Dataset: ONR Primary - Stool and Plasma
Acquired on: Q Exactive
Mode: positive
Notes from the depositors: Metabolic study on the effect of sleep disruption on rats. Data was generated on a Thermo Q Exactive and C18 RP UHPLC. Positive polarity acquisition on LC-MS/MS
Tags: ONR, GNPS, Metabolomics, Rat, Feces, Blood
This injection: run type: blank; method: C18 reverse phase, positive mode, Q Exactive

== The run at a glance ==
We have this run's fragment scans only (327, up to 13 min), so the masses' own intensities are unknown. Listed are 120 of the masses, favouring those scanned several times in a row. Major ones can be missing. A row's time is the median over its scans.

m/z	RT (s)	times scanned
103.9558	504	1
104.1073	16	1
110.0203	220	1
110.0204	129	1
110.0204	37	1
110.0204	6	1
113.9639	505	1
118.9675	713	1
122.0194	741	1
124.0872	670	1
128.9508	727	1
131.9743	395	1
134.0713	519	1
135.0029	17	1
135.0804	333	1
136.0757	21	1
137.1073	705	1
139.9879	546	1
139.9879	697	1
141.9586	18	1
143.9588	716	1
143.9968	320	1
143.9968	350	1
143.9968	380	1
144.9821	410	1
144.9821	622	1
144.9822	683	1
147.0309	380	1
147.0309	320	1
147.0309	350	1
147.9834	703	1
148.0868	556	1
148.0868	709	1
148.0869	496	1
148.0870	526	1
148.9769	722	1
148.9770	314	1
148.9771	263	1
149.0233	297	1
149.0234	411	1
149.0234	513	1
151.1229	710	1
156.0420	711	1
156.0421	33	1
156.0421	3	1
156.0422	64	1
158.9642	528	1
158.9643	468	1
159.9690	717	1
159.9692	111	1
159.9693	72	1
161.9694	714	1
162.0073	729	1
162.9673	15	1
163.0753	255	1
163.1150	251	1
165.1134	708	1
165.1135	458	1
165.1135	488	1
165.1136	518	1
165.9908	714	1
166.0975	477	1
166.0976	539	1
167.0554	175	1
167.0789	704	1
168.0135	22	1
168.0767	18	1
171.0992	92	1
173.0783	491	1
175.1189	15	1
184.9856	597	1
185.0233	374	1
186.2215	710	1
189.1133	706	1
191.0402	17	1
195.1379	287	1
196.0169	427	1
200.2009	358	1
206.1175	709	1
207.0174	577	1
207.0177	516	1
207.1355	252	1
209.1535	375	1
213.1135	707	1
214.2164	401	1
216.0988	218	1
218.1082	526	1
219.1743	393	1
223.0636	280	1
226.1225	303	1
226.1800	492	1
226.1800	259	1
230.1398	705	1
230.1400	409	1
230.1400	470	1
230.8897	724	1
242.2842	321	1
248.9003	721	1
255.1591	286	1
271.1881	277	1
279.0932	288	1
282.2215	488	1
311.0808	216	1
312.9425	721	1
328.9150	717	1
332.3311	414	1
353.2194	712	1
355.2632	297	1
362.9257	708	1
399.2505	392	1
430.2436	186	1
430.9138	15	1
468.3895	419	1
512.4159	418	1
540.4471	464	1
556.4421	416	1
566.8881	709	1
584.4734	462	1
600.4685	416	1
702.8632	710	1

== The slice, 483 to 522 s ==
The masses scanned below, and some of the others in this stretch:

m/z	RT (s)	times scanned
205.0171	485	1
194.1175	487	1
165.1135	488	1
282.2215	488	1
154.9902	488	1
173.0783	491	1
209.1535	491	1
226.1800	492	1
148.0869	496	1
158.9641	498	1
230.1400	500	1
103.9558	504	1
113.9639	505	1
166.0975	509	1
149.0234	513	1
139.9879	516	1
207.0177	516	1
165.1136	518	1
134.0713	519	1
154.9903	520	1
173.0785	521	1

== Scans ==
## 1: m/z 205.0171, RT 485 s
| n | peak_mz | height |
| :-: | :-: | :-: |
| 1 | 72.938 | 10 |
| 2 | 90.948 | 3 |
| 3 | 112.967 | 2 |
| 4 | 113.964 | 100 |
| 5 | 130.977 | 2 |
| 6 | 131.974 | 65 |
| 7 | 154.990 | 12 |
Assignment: Reads as inorganic or metal-containing ion.

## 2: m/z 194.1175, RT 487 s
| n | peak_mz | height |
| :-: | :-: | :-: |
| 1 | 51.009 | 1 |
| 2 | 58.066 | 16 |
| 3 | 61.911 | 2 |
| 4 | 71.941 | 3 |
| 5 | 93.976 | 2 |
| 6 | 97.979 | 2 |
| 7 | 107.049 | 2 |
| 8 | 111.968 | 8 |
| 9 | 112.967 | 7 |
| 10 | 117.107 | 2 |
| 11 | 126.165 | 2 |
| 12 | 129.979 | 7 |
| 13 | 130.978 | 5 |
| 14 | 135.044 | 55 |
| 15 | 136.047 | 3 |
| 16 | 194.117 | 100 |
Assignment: The ion is C11H16NO2+. This scan alone may not settle the call.
Possible structures for C11H16NO2 [M]+ (probability): (4-carboxyphenyl)methyl-trimethylazanium, C[N+](C)(C)Cc1ccc(C(=O)O)cc1: 0.47; none of these: 0.53
Peak assignments: 194.117 precursor; 135.044 C8H7O2+ (C3H9N lost); 58.066 C3H8N+

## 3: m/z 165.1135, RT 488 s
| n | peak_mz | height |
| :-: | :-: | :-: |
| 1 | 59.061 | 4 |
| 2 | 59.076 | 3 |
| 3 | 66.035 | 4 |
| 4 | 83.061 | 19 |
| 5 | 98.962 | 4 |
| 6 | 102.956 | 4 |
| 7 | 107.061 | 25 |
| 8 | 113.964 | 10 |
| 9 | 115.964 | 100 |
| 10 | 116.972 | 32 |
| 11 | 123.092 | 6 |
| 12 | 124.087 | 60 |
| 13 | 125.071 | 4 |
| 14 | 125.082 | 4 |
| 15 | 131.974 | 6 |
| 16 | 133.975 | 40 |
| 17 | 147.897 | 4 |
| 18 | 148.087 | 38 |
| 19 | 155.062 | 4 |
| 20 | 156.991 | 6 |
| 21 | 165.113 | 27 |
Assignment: Tentative composition C8H13N4+. Much of the strong signal is not assigned to this ion.

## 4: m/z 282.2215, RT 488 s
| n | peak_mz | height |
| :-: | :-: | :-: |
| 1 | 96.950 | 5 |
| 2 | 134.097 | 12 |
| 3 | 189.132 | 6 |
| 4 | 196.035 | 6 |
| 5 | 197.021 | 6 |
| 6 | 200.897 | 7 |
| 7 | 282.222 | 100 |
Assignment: C20H28N+; most likely C20H27N as [M+H]+. No structure assigned.

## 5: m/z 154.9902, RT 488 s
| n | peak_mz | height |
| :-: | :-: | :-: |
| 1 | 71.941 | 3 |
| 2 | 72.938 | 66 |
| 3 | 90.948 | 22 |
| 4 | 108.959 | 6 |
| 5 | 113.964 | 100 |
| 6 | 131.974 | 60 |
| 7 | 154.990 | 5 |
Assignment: Reads as inorganic or metal-containing ion.

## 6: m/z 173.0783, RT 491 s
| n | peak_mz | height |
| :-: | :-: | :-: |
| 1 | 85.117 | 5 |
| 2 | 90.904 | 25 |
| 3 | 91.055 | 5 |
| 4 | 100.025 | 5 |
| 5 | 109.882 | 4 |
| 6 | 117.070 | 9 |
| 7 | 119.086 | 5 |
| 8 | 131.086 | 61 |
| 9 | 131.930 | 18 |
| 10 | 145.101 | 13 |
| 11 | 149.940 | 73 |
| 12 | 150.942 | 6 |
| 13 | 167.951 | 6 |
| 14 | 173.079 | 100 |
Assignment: Reads as inorganic or metal-containing ion. This scan alone may not settle the call.

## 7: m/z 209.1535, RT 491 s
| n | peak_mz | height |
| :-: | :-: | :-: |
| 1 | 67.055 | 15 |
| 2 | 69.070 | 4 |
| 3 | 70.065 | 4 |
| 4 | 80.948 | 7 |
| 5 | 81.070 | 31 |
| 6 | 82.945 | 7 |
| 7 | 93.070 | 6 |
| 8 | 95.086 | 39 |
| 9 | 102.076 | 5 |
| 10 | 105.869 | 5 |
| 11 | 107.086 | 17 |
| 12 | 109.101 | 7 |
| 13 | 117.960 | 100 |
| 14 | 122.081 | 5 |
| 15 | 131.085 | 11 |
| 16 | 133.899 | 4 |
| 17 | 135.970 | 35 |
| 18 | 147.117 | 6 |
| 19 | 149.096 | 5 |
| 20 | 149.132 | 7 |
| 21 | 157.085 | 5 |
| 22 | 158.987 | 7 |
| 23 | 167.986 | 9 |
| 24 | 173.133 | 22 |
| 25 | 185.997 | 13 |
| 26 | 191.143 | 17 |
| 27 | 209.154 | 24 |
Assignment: The ion is C13H21O2+.
Peak assignments: 209.154 precursor; 191.143 C13H19O+ (H2O lost); 173.133 C13H17+ (2 H2O lost); 149.132 C11H17+ (C2H4O2 lost); 149.096 C10H13O+ (C3H8O lost); 147.117 C11H15+ (C2H6O2 lost); 131.085 C10H11+; 109.101 C8H13+; 107.086 C8H11+; 95.086 C7H11+; 93.070 C7H9+; 81.070 C6H9+; 69.070 C5H9+; 67.055 C5H7+

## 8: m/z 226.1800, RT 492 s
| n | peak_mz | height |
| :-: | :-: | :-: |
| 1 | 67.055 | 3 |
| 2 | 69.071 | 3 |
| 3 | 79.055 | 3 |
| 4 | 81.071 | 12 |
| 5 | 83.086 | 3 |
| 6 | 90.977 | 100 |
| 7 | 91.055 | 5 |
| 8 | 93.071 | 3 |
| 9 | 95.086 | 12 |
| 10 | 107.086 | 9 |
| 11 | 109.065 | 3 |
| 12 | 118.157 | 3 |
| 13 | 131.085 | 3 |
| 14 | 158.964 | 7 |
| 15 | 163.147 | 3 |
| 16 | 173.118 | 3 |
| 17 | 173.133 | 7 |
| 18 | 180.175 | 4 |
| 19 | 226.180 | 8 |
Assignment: Tentative composition C13H24NO2+. Much of the strong signal is not assigned to this ion.

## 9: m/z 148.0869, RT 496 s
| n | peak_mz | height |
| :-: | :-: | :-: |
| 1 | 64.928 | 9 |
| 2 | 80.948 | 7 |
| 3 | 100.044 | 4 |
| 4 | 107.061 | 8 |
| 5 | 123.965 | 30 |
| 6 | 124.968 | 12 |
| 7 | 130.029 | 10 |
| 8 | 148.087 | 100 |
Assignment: Tentative composition C8H10N3+.

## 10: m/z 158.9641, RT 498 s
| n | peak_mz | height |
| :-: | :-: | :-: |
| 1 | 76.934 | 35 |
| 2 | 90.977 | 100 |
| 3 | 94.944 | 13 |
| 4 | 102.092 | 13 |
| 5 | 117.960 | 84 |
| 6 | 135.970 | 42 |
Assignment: Reads as salt cluster ion.

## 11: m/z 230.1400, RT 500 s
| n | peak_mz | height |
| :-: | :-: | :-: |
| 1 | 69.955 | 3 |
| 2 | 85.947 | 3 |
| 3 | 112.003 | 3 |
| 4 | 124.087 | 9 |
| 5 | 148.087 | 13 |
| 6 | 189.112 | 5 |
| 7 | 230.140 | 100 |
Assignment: The ion is C12H16N5+. This scan alone may not settle the call.
Peak assignments: 230.140 precursor; 148.087 C8H10N3+ (C4H6N2 lost); 124.087 C6H10N3+

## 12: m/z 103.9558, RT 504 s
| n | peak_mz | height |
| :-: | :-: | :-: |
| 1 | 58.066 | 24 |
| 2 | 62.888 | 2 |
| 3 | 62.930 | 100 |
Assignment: Reads as inorganic or metal-containing ion. This scan alone may not settle the call.

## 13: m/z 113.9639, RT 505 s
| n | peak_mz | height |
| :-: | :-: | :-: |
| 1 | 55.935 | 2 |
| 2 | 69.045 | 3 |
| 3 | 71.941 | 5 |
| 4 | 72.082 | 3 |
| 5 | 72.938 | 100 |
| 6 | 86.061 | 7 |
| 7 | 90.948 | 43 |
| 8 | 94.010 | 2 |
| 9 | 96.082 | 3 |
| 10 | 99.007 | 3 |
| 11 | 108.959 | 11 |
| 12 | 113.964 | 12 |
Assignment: Probably not a sample metabolite as such: iron adduct ion, FeC2H4NO+.

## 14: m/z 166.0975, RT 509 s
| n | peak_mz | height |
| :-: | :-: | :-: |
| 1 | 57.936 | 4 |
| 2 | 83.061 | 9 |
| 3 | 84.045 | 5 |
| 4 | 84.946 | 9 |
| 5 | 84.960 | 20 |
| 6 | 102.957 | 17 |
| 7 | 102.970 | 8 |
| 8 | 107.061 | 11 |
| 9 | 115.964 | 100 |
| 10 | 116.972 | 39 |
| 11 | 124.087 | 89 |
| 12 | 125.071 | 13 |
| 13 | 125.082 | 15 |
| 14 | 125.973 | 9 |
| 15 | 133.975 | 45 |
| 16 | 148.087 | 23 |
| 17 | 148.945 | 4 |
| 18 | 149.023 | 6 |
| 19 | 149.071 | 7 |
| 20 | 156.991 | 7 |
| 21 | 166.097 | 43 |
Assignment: The ion is C8H12N3O+. This scan alone may not settle the call. Much of the strong signal is not assigned to this ion.

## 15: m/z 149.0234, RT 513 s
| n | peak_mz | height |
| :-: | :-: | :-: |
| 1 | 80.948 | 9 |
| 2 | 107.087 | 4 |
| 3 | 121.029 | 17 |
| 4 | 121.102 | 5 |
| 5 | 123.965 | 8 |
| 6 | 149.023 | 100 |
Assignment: Tentative composition C8H5O3+.

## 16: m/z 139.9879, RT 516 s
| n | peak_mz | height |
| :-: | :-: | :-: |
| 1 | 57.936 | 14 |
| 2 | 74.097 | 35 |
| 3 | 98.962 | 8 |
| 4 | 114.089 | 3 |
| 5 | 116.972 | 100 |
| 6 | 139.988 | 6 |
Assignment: Reads as inorganic or metal-containing ion. This scan alone may not settle the call.

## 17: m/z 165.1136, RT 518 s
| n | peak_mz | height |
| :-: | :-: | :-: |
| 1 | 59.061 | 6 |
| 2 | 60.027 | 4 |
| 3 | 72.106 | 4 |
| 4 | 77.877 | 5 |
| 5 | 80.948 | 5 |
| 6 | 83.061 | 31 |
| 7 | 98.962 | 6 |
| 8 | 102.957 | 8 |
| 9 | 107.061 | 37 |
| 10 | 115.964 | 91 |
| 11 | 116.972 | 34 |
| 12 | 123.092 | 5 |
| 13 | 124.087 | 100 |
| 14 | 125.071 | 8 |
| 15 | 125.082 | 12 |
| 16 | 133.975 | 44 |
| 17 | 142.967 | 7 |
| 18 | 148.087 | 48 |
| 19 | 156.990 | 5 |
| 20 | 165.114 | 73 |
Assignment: Tentative composition C8H13N4+.
Peak assignments: 165.114 precursor; 148.087 C8H10N3+ (NH3 lost); 125.082 C5H9N4+ (C3H4 lost); 124.087 C6H10N3+ (C2H3N lost); 123.092 C7H11N2+ (CH2N2 lost); 107.061 C6H7N2+ (C2H6N2 lost); 83.061 C4H7N2+ (C4H6N2 lost); 59.061 C2H7N2+

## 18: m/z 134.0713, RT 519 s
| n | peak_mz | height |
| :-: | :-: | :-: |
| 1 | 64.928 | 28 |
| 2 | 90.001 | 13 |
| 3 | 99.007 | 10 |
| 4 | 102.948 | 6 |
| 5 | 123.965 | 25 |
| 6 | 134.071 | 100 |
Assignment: The ion is C7H8N3+. This scan alone may not settle the call.

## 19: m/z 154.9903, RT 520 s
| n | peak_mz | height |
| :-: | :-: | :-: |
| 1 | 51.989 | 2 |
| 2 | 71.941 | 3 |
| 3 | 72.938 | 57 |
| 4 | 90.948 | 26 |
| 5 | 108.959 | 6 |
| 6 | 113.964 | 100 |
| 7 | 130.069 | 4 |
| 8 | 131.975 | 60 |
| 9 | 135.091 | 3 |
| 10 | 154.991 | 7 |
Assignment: Reads as inorganic or metal-containing ion.

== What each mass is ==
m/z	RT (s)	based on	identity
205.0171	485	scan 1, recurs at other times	probably an inorganic or metal-containing ion (perhaps background, or a peak's tail)
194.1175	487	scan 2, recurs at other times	probably C11H16NO2+ (perhaps background, or a peak's tail)
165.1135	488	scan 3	tentatively C8H13N4+ (the spectrum may be mixed)
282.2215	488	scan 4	probably C20H27N [M+H]+
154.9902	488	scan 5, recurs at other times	probably an inorganic or metal-containing ion (perhaps background, or a peak's tail)
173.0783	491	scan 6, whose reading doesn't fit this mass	unknown
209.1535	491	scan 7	C13H21O2+
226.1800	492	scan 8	tentatively C13H24NO2+ (the spectrum may be mixed)
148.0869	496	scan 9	tentatively C8H10N3+
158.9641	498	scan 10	probably a salt cluster ion
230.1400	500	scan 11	probably C12H16N5+
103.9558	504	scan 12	probably an inorganic or metal-containing ion
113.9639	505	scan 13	probably an iron adduct ion
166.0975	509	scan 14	probably C8H12N3O+ (the spectrum may be mixed)
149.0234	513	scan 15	tentatively C8H5O3+
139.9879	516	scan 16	probably an inorganic or metal-containing ion
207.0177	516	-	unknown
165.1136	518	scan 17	tentatively C8H13N4+
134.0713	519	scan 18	probably C7H8N3+
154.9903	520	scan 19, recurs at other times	probably an inorganic or metal-containing ion (perhaps background, or a peak's tail)
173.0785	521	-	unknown